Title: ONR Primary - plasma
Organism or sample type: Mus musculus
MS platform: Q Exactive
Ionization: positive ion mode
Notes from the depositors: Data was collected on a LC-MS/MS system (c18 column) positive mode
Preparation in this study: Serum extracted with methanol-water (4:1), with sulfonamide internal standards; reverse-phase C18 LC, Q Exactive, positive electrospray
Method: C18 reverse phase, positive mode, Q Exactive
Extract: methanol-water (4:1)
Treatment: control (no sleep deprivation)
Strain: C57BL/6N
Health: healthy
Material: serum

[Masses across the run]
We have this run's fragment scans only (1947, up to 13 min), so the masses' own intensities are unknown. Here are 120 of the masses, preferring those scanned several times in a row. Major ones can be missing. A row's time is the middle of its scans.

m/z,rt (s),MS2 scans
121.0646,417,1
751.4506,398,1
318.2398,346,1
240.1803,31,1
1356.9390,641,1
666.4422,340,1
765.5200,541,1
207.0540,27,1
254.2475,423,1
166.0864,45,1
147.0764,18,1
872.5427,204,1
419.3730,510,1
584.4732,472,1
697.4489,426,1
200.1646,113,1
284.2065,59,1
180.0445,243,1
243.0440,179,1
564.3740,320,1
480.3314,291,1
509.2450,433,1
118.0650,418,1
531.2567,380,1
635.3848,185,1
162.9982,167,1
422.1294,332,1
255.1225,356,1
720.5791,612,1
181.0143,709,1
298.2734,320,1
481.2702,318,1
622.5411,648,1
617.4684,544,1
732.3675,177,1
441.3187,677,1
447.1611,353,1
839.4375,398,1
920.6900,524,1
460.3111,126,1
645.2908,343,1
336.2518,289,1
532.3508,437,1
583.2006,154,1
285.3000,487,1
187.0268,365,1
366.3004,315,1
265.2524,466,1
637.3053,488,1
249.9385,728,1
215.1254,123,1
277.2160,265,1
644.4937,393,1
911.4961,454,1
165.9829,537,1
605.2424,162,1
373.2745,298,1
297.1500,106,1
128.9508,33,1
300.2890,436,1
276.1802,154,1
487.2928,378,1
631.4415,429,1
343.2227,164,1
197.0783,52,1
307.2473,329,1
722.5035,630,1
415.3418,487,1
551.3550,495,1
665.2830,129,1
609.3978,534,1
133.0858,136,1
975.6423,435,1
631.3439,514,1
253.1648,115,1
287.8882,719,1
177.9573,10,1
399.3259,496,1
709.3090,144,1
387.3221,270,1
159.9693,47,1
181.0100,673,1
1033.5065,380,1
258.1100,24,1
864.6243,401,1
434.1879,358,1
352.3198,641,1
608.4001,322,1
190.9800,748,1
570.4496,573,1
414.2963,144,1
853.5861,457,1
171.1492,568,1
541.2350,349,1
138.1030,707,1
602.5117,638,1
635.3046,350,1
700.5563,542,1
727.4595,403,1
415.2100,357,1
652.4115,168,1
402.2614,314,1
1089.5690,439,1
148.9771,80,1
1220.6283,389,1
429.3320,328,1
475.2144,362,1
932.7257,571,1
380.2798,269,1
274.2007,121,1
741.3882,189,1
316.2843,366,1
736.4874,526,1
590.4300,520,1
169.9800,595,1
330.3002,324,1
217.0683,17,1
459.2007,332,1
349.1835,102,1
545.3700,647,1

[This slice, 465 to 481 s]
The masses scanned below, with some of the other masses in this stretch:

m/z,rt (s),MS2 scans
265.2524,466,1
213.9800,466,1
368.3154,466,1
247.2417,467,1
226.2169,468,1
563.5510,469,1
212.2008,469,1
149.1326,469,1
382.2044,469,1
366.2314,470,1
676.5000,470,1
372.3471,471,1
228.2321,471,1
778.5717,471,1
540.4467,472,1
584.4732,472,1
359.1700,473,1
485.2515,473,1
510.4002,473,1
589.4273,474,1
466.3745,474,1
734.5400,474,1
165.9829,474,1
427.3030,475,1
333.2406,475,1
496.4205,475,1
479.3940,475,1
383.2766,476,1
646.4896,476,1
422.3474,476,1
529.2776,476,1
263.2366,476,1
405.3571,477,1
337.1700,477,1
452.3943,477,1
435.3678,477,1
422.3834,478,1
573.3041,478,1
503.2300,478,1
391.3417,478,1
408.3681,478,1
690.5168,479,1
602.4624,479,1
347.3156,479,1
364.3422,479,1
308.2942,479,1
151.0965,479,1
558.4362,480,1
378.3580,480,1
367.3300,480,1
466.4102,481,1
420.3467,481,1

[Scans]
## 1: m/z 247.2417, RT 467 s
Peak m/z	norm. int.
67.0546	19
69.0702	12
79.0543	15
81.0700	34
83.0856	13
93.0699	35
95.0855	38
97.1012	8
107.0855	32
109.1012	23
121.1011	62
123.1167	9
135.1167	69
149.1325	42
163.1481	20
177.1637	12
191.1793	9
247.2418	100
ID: The ion is C18H31+. Estimated probability 1.00.
Fragment ions:
- 67.0546 C5H7+
- 69.0702 C5H9+
- 79.0543 C6H7+
- 81.0700 C6H9+
- 83.0856 C6H11+
- 93.0699 C7H9+
- 95.0855 C7H11+
- 97.1012 C7H13+
- 107.0855 C8H11+
- 109.1012 C8H13+
- 121.1011 C9H13+
- 123.1167 C9H15+
- 135.1167 C10H15+
- 149.1325 C11H17+
- 163.1481 C12H19+
- 177.1637 C13H21+
- 191.1793 C14H23+
- 247.2418 precursor

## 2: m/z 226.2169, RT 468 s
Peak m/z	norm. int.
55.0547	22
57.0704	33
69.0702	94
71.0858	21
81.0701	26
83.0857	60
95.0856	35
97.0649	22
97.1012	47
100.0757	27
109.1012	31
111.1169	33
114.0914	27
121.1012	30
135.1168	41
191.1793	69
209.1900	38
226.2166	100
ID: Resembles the [M+H]+ spectrum of FA 18:1 amide (m/z 282.2791); the precursor differs by -C4H8. So [M+H]+ of C14H27NO. Most simply C4H8 fewer (shorter chain), position undetermined.
Fragment ions:
- 55.0547 C4H7+
- 57.0704 C4H9+
- 69.0702 C5H9+
- 71.0858 C5H11+
- 81.0701 C6H9+
- 83.0857 C6H11+
- 95.0856 C7H11+
- 97.0649 C6H9O+
- 97.1012 C7H13+
- 100.0757 C5H10NO+
- 109.1012 C8H13+
- 111.1169 C8H15+
- 114.0914 C6H12NO+
- 121.1012 C9H13+
- 191.1793 C14H23+
- 209.1900 C14H25O+
- 226.2166 precursor

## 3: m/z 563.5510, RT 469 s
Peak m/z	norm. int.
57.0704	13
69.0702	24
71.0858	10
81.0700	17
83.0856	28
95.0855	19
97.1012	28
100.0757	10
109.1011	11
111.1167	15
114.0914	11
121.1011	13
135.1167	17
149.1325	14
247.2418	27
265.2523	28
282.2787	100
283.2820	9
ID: The ion is C36H71N2O2+. Estimated probability 1.00. Class: Fatty Acyls.
Fragment ions:
- 57.0704 C4H9+
- 69.0702 C5H9+
- 71.0858 C5H11+
- 81.0700 C6H9+
- 83.0856 C6H11+
- 95.0855 C7H11+
- 97.1012 C7H13+
- 100.0757 C5H10NO+
- 109.1011 C8H13+
- 111.1167 C8H15+
- 114.0914 C6H12NO+
- 121.1011 C9H13+
- 135.1167 C10H15+
- 149.1325 C11H17+
- 247.2418 C18H31+
- 265.2523 C18H33O+
- 282.2787 C18H36NO+

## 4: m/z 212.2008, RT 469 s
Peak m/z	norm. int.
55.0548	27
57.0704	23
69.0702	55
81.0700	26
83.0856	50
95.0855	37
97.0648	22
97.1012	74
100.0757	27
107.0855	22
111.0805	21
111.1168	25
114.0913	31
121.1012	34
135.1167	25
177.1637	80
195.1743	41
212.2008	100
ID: The ion is C13H26NO+. Estimated probability 1.00.
Fragment ions:
- 55.0548 C4H7+
- 57.0704 C4H9+
- 69.0702 C5H9+
- 81.0700 C6H9+
- 83.0856 C6H11+
- 95.0855 C7H11+
- 97.0648 C6H9O+
- 97.1012 C7H13+
- 100.0757 C5H10NO+
- 107.0855 C8H11+
- 111.0805 C7H11O+
- 111.1168 C8H15+
- 114.0913 C6H12NO+
- 135.1167 C10H15+
- 177.1637 C13H21+
- 195.1743 C13H23O+
- 212.2008 precursor

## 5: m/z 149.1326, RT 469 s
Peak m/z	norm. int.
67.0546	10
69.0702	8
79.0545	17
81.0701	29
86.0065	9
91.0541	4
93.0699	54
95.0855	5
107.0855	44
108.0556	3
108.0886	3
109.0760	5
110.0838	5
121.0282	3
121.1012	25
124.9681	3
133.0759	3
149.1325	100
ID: The ion is C11H17+. Estimated probability 1.00.
Fragment ions:
- 67.0546 C5H7+
- 69.0702 C5H9+
- 79.0545 C6H7+
- 81.0701 C6H9+
- 91.0541 C7H7+
- 93.0699 C7H9+
- 95.0855 C7H11+
- 107.0855 C8H11+
- 121.1012 C9H13+
- 149.1325 precursor

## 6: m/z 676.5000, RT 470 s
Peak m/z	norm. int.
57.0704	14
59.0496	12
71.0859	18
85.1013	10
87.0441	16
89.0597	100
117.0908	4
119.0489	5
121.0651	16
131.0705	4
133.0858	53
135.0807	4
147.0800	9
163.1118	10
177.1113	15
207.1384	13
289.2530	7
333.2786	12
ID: [M+NH4]+ of C36H66O10; a weak lead is CCCCCCCCCCCCc1ccc(OCCOCCOCCOCCOCCOCCOCCOCCOCCO)cc1 or something close to it. Estimated probability 0.52. Class: Phenol ethers.
Structure candidates for C36H66O10 [M+NH4]+, most likely first:
- 0.31 CCCCCCCCCCCCc1ccc(OCCOCCOCCOCCOCCOCCOCCOCCOCCO)cc1
- 0.69 none of these
Fragment ions:
- 57.0704 C4H9+
- 59.0496 C3H7O+
- 71.0859 C5H11+
- 85.1013 C6H13+
- 87.0441 C4H7O2+
- 119.0489 C8H7O+
- 121.0651 C8H9O+
- 135.0807 C9H11O+
- 147.0800 C10H11O+
- 163.1118 C11H15O+
- 207.1384 C13H19O2+
- 289.2530 C20H33O+
- 333.2786 C22H37O2+

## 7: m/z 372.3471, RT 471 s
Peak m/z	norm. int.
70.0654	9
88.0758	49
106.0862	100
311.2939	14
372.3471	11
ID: Likely N,N-bis(2-hydroxyethyl)octadecanamide, CCCCCCCCCCCCCCCCCC(=O)N(CCO)CCO or a close isomer (C22H45NO3, [M+H]+). Estimated probability 0.77. Class: Fatty Acyls.
Fragment ions:
- 70.0654 C4H8N+
- 88.0758 C4H10NO+
- 106.0862 C4H12NO2+
- 311.2939 C20H39O2+
- 372.3471 precursor

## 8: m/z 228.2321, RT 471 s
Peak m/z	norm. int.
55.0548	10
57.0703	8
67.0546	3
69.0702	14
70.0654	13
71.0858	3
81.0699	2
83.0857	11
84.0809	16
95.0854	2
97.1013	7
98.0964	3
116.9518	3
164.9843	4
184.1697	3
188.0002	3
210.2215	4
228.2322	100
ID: Likely formula C14H29NO ([M+H]+, ion C14H30NO+). Estimated probability 0.87.
Fragment ions:
- 55.0548 C4H7+
- 57.0703 C4H9+
- 67.0546 C5H7+
- 69.0702 C5H9+
- 70.0654 C4H8N+
- 71.0858 C5H11+
- 81.0699 C6H9+
- 83.0857 C6H11+
- 84.0809 C5H10N+
- 95.0854 C7H11+
- 97.1013 C7H13+
- 98.0964 C6H12N+
- 184.1697 C11H22NO+
- 210.2215 C14H28N+
- 228.2322 precursor

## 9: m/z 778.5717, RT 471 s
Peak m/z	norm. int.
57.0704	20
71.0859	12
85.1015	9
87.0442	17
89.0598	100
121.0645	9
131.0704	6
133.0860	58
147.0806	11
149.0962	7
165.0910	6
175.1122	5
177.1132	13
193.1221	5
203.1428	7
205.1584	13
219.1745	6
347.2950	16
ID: Fragments with one fitting formula: 149.0962 C10H13O+, 131.0704 C6H11O3+, 121.0645 C8H9O+, 89.0598 C4H9O2+, 87.0442 C4H7O2+, 85.1015 C6H13+, 71.0859 C5H11+, 57.0704 C4H9+. Commonly read as 89.0598 (polyethylene glycol unit), though other structures fit.

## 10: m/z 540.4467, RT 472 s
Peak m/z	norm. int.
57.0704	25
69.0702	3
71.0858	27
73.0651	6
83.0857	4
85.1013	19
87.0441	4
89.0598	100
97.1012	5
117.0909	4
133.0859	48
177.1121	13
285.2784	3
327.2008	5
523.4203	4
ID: Likely formula C28H58O8 ([M+NH4]+, ion C28H62NO8+). Estimated probability 0.98.
Structure candidates for C28H58O8 [M+NH4]+, most likely first:
- 0.48 CCCCCCCCCCCCCCOCCOCCOCCOCCOCCOCCOCCO
- 0.52 none of these
Fragment ions:
- 57.0704 C4H9+
- 71.0858 C5H11+
- 73.0651 C4H9O+
- 85.1013 C6H13+
- 97.1012 C7H13+
- 117.0909 C6H13O2+
- 327.2008 C14H31O8+

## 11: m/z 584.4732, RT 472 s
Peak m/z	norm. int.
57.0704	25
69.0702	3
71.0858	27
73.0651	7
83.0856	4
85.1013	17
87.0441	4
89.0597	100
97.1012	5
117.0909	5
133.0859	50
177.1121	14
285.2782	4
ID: Level 3: related to the [M+NH4]+ ion of Polidocanol, CCCCCCCCCCCCOCCOCCOCCOCCOCCOCCOCCOCCOCCO, with -O (-15.9949 Da). Ion C30H66NO9+, neutral C30H62O9. Likely change: one oxygen fewer (a deoxy form).
Fragment ions:
- 57.0704 C4H9+
- 69.0702 C5H9+
- 71.0858 C5H11+
- 73.0651 C4H9O+
- 83.0856 C6H11+
- 85.1013 C6H13+
- 87.0441 C4H7O2+
- 89.0597 C4H9O2+
- 97.1012 C7H13+
- 117.0909 C6H13O2+
- 177.1121 C8H17O4+
- 285.2782 C18H37O2+

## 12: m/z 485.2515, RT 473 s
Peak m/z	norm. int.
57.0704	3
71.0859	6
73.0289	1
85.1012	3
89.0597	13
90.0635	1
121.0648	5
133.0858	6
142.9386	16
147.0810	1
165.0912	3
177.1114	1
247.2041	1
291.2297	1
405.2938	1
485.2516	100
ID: Fragments with one fitting formula: 165.0912 C10H13O2+, 121.0648 C8H9O+, 89.0597 C4H9O2+, 85.1012 C6H13+, 71.0859 C5H11+, 57.0704 C4H9+. Commonly read as 89.0597 (polyethylene glycol unit), though other structures fit.

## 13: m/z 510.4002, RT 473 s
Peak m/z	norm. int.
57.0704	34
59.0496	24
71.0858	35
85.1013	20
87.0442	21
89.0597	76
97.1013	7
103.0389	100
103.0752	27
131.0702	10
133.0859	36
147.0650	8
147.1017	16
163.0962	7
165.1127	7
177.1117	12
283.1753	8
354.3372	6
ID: Likely formula C26H52O8 ([M+NH4]+, ion C26H56NO8+). Estimated probability 0.91.
Structure candidates for C26H52O8 [M+NH4]+, most likely first:
- 0.13 CCCCCCCCCCCCCCOCCOCCOCCOCCOCCOCC(=O)O
- 0.87 none of these
Fragment ions:
- 57.0704 C4H9+
- 59.0496 C3H7O+
- 71.0858 C5H11+
- 85.1013 C6H13+
- 87.0442 C4H7O2+
- 89.0597 C4H9O2+
- 97.1013 C7H13+
- 103.0389 C4H7O3+
- 103.0752 C5H11O2+
- 131.0702 C6H11O3+
- 147.0650 C6H11O4+
- 147.1017 C7H15O3+
- 163.0962 C7H15O4+
- 165.1127 C7H17O4+
- 177.1117 C8H17O4+
- 283.1753 C12H27O7+

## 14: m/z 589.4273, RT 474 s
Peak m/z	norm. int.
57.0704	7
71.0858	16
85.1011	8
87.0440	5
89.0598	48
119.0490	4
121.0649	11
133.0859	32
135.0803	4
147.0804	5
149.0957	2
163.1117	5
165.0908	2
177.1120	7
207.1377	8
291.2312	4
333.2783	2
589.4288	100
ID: Elutes with scan 11, and together they fit one molecule, C30H62O9, as [M+NH4]+ there and [M+Na]+ here. Going by this scan only: Fragments with one fitting formula: 163.1117 C11H15O+, 135.0803 C9H11O+, 121.0649 C8H9O+, 89.0598 C4H9O2+, 87.0440 C4H7O2+, 85.1011 C6H13+, 71.0858 C5H11+, 57.0704 C4H9+. Commonly read as 89.0598 (polyethylene glycol unit), though other structures fit.

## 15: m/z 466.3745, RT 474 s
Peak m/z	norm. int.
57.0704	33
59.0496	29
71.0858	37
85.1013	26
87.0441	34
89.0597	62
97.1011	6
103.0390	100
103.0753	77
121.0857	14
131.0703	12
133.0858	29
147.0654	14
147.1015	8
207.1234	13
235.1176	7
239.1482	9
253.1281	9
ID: Best ion formula, uncertain: C24H52NO7+. Estimated probability 0.52.
Structure candidates for C24H48O7 [M+NH4]+, most likely first:
- 0.31 CCCCCCCCCCCCCCOCCOCCOCCOCCOCC(=O)O
- 0.69 none of these
Fragment ions:
- 57.0704 C4H9+
- 59.0496 C3H7O+
- 71.0858 C5H11+
- 85.1013 C6H13+
- 87.0441 C4H7O2+
- 97.1011 C7H13+
- 103.0390 C4H7O3+
- 103.0753 C5H11O2+
- 121.0857 C5H13O3+
- 131.0703 C6H11O3+
- 147.0654 C6H11O4+
- 147.1015 C7H15O3+
- 207.1234 C9H19O5+
- 235.1176 C10H19O6+
- 239.1482 C10H23O6+
- 253.1281 C10H21O7+

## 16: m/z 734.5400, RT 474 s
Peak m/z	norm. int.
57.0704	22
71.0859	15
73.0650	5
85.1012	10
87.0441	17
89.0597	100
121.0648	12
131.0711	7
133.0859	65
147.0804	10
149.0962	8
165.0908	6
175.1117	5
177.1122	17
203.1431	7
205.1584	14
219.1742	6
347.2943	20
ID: Ranked ion formulas (unconfirmed): C39H76NO11+ 0.81. Under C39H76NO11+: peaks explained: 347.2943 C23H39O2+, 219.1742 C15H23O+, 205.1584 C14H21O+, 203.1431 C14H19O+, 175.1117 C12H15O+, 165.0908 C10H13O2+, 149.0962 C10H13O+, 147.0804 C10H11O+, 131.0711 C6H11O3+, 121.0648 C8H9O+, 87.0441 C4H7O2+, 85.1012 C6H13+, 73.0650 C4H9O+, 71.0859 C5H11+, 57.0704 C4H9+.

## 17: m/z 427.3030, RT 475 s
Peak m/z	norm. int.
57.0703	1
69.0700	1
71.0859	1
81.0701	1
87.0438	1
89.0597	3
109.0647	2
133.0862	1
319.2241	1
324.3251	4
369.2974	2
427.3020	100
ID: Likely formula C22H44O6 ([M+Na]+, ion C22H44NaO6+). Another ion of the same compound would help confirm this. Estimated probability 0.86.
Fragment ions:
- 57.0703 C4H9+
- 69.0700 C5H9+
- 71.0859 C5H11+
- 81.0701 C6H9+
- 87.0438 C4H7O2+
- 109.0647 C7H9O+
- 369.2974 C20H42NaO4+
- 427.3020 precursor

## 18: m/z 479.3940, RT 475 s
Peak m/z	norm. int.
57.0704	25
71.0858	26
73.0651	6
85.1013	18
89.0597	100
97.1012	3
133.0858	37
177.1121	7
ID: [M+H]+ of C26H54O7; a weak lead is 3,6,9,12,15,18-Hexaoxadotriacontan-1-ol, CCCCCCCCCCCCCCOCCOCCOCCOCCOCCOCCO or something close to it. Estimated probability 0.67. Class: Organooxygen compounds.
Fragment ions:
- 57.0704 C4H9+
- 71.0858 C5H11+
- 73.0651 C4H9O+
- 85.1013 C6H13+

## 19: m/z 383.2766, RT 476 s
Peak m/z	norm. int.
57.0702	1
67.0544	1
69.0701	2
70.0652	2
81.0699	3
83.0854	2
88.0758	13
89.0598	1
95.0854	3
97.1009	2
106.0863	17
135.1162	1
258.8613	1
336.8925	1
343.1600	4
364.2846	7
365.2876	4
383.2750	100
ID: Fragments with one fitting formula: 135.1162 C10H15+, 106.0863 C4H12NO2+, 97.1009 C7H13+, 95.0854 C7H11+, 89.0598 C4H9O2+, 88.0758 C4H10NO+, 83.0854 C6H11+, 81.0699 C6H9+, 70.0652 C4H8N+, 69.0701 C5H9+, 67.0544 C5H7+, 57.0702 C4H9+.

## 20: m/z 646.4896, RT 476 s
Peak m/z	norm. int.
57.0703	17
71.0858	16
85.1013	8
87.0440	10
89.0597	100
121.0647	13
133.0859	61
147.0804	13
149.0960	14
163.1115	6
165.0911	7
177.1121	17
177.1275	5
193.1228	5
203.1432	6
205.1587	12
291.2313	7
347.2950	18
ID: Ranked ion formulas (unconfirmed): C35H68NO9+ 0.68. If right, neutral C35H64O9, [M+NH4]+. Under C35H68NO9+: assigned ions: 347.2950 C23H39O2+, 291.2313 C19H31O2+, 205.1587 C14H21O+, 203.1432 C14H19O+, 193.1228 C12H17O2+, 177.1275 C12H17O+, 165.0911 C10H13O2+, 163.1115 C11H15O+, 149.0960 C10H13O+, 147.0804 C10H11O+, 121.0647 C8H9O+, 87.0440 C4H7O2+, 85.1013 C6H13+, 71.0858 C5H11+, 57.0703 C4H9+.

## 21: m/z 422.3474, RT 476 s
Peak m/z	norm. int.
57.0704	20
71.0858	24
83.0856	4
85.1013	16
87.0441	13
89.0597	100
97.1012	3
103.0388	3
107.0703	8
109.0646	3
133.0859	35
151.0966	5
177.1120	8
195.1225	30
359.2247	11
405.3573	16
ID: Appears at about the same time as scan 17, and together they fit one molecule, C22H44O6, as [M+Na]+ there and [M+NH4]+ here. The ion is then C22H48NO6+.
Fragment ions:
- 57.0704 C4H9+
- 71.0858 C5H11+
- 85.1013 C6H13+
- 87.0441 C4H7O2+
- 107.0703 C4H11O3+
- 151.0966 C6H15O4+
- 195.1225 C8H19O5+

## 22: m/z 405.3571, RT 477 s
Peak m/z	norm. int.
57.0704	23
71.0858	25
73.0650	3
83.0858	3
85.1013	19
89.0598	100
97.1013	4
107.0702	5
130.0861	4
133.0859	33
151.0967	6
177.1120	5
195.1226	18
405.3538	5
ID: The ion is C23H49O5+. Estimated probability 0.99.
Fragment ions:
- 57.0704 C4H9+
- 71.0858 C5H11+
- 85.1013 C6H13+
- 107.0702 C4H11O3+
- 151.0967 C6H15O4+
- 195.1226 C8H19O5+
- 405.3538 precursor

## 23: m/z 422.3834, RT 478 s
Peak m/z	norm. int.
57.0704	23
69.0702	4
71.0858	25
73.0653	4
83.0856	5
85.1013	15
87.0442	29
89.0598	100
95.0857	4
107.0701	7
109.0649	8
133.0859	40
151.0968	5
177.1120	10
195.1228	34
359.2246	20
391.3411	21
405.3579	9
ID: [M+NH4]+ of C23H48O5; a weak lead is 2-[2-[2-(2-pentadecoxyethoxy)ethoxy]ethoxy]ethanol, CCCCCCCCCCCCCCCOCCOCCOCCOCCO or something close to it. Estimated probability 0.68. Class: Organooxygen compounds.
Fragment ions:
- 57.0704 C4H9+
- 69.0702 C5H9+
- 71.0858 C5H11+
- 73.0653 C4H9O+
- 83.0856 C6H11+
- 85.1013 C6H13+
- 87.0442 C4H7O2+
- 107.0701 C4H11O3+
- 109.0649 C7H9O+
- 151.0968 C6H15O4+
- 195.1228 C8H19O5+
- 391.3411 C22H47O5+
- 405.3579 C23H49O5+

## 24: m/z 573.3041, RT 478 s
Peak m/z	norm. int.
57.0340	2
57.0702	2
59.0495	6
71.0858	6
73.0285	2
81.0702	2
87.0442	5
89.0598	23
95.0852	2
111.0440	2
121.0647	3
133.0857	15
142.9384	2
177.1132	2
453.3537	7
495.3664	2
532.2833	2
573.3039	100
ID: Fragments with one fitting formula: 121.0647 C8H9O+, 111.0440 C6H7O2+, 95.0852 C7H11+, 89.0598 C4H9O2+, 87.0442 C4H7O2+, 81.0702 C6H9+, 73.0285 C3H5O2+, 71.0858 C5H11+, 59.0495 C3H7O+, 57.0702 C4H9+, 57.0340 C3H5O+. Commonly read as 89.0598 (polyethylene glycol unit), though other structures fit.

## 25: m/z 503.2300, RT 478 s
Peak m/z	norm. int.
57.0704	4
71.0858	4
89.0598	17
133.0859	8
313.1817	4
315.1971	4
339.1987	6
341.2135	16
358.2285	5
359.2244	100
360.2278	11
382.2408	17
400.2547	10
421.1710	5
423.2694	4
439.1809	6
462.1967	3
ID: Fragments with one fitting formula: 89.0598 C4H9O2+. Commonly read as 89.0598 (polyethylene glycol unit), though other structures fit.

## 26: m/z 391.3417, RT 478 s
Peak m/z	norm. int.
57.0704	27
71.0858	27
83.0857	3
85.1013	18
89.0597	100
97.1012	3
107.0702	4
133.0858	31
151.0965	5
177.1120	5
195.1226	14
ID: The ion is C22H47O5+. Estimated probability 1.00. Class: Organooxygen compounds.
Fragment ions:
- 57.0704 C4H9+
- 71.0858 C5H11+
- 85.1013 C6H13+
- 107.0702 C4H11O3+
- 151.0965 C6H15O4+
- 195.1226 C8H19O5+

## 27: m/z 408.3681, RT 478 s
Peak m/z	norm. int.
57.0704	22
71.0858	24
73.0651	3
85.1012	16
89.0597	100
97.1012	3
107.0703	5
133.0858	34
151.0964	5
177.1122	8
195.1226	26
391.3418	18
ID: [M+NH4]+ of C22H46O5; a weak lead is 2-[2-[2-(2-tetradecoxyethoxy)ethoxy]ethoxy]ethanol, CCCCCCCCCCCCCCOCCOCCOCCOCCO or something close to it. Estimated probability 0.50. Class: Organooxygen compounds.
Fragment ions:
- 57.0704 C4H9+
- 71.0858 C5H11+
- 85.1012 C6H13+
- 107.0703 C4H11O3+
- 151.0964 C6H15O4+
- 195.1226 C8H19O5+
- 391.3418 C22H47O5+

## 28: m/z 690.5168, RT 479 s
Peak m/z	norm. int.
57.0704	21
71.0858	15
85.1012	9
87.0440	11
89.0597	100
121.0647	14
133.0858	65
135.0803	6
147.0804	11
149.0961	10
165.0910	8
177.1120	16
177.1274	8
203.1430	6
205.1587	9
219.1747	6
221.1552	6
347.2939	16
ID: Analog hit: Nonoxynol-9 | CCCCCCCCCc1ccc(OCCOCCOCCOCCOCCOCCOCCOCCOCCO)cc1 | [M+NH4]+ | delta +56.0626 | +C4H8. Ion C37H72NO10+, neutral C37H68O10. The link is tentative.
Fragment ions:
- 57.0704 C4H9+
- 71.0858 C5H11+
- 85.1012 C6H13+
- 87.0440 C4H7O2+
- 121.0647 C8H9O+
- 135.0803 C9H11O+
- 147.0804 C10H11O+
- 149.0961 C10H13O+
- 165.0910 C10H13O2+
- 177.1274 C12H17O+
- 203.1430 C14H19O+
- 205.1587 C14H21O+
- 219.1747 C15H23O+
- 347.2939 C23H39O2+

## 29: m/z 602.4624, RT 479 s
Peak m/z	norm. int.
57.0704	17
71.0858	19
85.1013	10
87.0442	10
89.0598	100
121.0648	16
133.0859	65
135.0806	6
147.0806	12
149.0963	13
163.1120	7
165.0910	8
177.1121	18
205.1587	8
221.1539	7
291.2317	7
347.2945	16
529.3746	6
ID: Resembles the [M+NH4]+ spectrum of Nonoxynol-9 (CCCCCCCCCc1ccc(OCCOCCOCCOCCOCCOCCOCCOCCOCCO)cc1, m/z 634.4525); the precursor differs by -O2. So [M+NH4]+ of C33H60O8. Likely change: two oxygens fewer. The formula is firmer than the structure.
Fragment ions:
- 57.0704 C4H9+
- 71.0858 C5H11+
- 85.1013 C6H13+
- 87.0442 C4H7O2+
- 121.0648 C8H9O+
- 135.0806 C9H11O+
- 147.0806 C10H11O+
- 149.0963 C10H13O+
- 163.1120 C11H15O+
- 165.0910 C10H13O2+
- 291.2317 C19H31O2+

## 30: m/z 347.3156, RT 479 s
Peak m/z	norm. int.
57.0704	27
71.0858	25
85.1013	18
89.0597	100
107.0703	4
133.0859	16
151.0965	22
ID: The ion is C20H43O4+. Estimated probability 1.00. Class: Organooxygen compounds.
Fragment ions:
- 57.0704 C4H9+
- 71.0858 C5H11+
- 85.1013 C6H13+
- 151.0965 C6H15O4+

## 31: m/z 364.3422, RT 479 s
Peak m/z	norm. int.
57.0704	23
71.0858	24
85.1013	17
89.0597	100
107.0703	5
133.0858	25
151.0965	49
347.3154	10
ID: [M+NH4]+ of C20H42O4; a weak lead is 2-[2-(2-tetradecoxyethoxy)ethoxy]ethanol, CCCCCCCCCCCCCCOCCOCCOCCO or something close to it. Estimated probability 0.60.
Fragment ions:
- 57.0704 C4H9+
- 71.0858 C5H11+
- 85.1013 C6H13+
- 107.0703 C4H11O3+
- 151.0965 C6H15O4+
- 347.3154 C20H43O4+

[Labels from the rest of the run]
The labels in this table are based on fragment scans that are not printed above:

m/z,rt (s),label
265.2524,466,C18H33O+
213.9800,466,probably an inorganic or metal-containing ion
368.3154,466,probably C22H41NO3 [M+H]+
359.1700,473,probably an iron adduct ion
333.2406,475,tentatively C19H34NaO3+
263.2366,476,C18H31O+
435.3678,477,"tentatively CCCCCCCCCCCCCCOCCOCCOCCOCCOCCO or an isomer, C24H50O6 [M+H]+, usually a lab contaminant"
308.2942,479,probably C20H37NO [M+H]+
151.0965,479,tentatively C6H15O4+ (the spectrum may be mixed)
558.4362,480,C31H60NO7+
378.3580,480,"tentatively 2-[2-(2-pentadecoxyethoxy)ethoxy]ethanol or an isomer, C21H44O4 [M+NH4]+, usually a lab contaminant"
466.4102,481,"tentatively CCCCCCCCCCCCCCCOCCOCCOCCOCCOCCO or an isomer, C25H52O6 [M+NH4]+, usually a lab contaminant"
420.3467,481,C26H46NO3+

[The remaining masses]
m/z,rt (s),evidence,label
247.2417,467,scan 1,C18H31+
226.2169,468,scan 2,probably C14H27NO [M+H]+
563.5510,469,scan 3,C36H71N2O2+
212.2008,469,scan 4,C13H26NO+
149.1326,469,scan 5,C11H17+
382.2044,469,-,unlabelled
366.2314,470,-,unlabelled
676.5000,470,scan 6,"tentatively CCCCCCCCCCCCc1ccc(OCCOCCOCCOCCOCCOCCOCCOCCOCCO)cc1 or an isomer, C36H66O10 [M+NH4]+, usually a lab contaminant"
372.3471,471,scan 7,"likely N,N-bis(2-hydroxyethyl)octadecanamide or an isomer, C22H45NO3 [M+H]+, usually a lab contaminant"
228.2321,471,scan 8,probably C14H29NO [M+H]+
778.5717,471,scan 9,unlabelled
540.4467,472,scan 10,"probably C28H58O8 [M+NH4]+, in a PEG-type series, so probably a contaminant"
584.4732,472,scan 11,"probably C30H62O9 [M+NH4]+, in a PEG-type series, so probably a contaminant"
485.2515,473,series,"probably a PEG-type polymer or detergent, one of a series 44.026 Da apart in neutral mass"
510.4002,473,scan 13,probably C26H52O8 [M+NH4]+
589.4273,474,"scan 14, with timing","probably [M+Na]+ of the molecule that gives 584.4732 (C30H62O9), in a PEG-type series, so probably a contaminant"
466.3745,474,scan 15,tentatively C24H52NO7+
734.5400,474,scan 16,unlabelled
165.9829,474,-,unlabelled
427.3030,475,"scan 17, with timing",probably [M+Na]+ of the molecule that gives 422.3474 (C22H44O6)
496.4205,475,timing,"probably [M+NH4]+ of the molecule that gives 479.3940 (tentatively 3,6,9,12,15,18-Hexaoxadotriacontan-1-ol or an isomer), usually a lab contaminant"
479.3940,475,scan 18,"tentatively 3,6,9,12,15,18-Hexaoxadotriacontan-1-ol or an isomer, C26H54O7 [M+H]+, usually a lab contaminant"
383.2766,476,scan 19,unlabelled
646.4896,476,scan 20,unlabelled
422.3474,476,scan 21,probably C22H44O6 [M+NH4]+
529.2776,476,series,"probably a PEG-type polymer or detergent, one of a series 44.026 Da apart in neutral mass"
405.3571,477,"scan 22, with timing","probably [M+H]+ of the molecule that gives 422.3834 (C23H48O5), usually a lab contaminant"
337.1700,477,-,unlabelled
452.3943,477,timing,"probably [M+NH4]+ of the molecule that gives 435.3678 (tentatively CCCCCCCCCCCCCCOCCOCCOCCOCCOCCO or an isomer), usually a lab contaminant"
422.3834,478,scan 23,"tentatively 2-[2-[2-(2-pentadecoxyethoxy)ethoxy]ethoxy]ethanol or an isomer, C23H48O5 [M+NH4]+, usually a lab contaminant"
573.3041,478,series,"probably a PEG-type polymer or detergent, one of a series 44.026 Da apart in neutral mass"
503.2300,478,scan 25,unlabelled
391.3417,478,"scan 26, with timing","probably [M+H]+ of the molecule that gives 408.3681 (C22H46O5), usually a lab contaminant"
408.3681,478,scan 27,"tentatively 2-[2-[2-(2-tetradecoxyethoxy)ethoxy]ethoxy]ethanol or an isomer, C22H46O5 [M+NH4]+, usually a lab contaminant"
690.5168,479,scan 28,probably C37H68O10 [M+NH4]+
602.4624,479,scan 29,probably C33H60O8 [M+NH4]+
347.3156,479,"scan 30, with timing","probably [M+H]+ of the molecule that gives 364.3422 (tentatively 2-[2-(2-tetradecoxyethoxy)ethoxy]ethanol or an isomer), usually a lab contaminant"
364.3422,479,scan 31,"tentatively 2-[2-(2-tetradecoxyethoxy)ethoxy]ethanol or an isomer, C20H42O4 [M+NH4]+, usually a lab contaminant"
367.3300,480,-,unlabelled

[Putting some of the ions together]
- At 472 s, 2 masses probably come from one molecule, C30H62O9, in a PEG-type series, so probably a contaminant: 584.4732 [M+NH4]+ and 589.4273 [M+Na]+.
- At 475 s, 2 masses probably come from one molecule, tentatively 3,6,9,12,15,18-Hexaoxadotriacontan-1-ol or an isomer (C26H54O7), usually a lab contaminant: 479.3940 [M+H]+ and 496.4205 [M+NH4]+.
- At 476 s, 2 masses probably come from one molecule, C22H44O6: 422.3474 [M+NH4]+ and 427.3030 [M+Na]+.
- At 477 s, 2 masses probably come from one molecule, tentatively CCCCCCCCCCCCCCOCCOCCOCCOCCOCCO or an isomer (C24H50O6), usually a lab contaminant: 435.3678 [M+H]+ and 452.3943 [M+NH4]+.
- At 478 s, 2 masses probably come from one molecule, tentatively 2-[2-[2-(2-pentadecoxyethoxy)ethoxy]ethoxy]ethanol or an isomer (C23H48O5), usually a lab contaminant: 422.3834 [M+NH4]+ and 405.3571 [M+H]+.
- At 478 s, 2 masses probably come from one molecule, tentatively 2-[2-[2-(2-tetradecoxyethoxy)ethoxy]ethoxy]ethanol or an isomer (C22H46O5), usually a lab contaminant: 408.3681 [M+NH4]+ and 391.3417 [M+H]+.
- At 479 s, 2 masses probably come from one molecule, tentatively 2-[2-(2-tetradecoxyethoxy)ethoxy]ethanol or an isomer (C20H42O4), usually a lab contaminant: 364.3422 [M+NH4]+ and 347.3156 [M+H]+.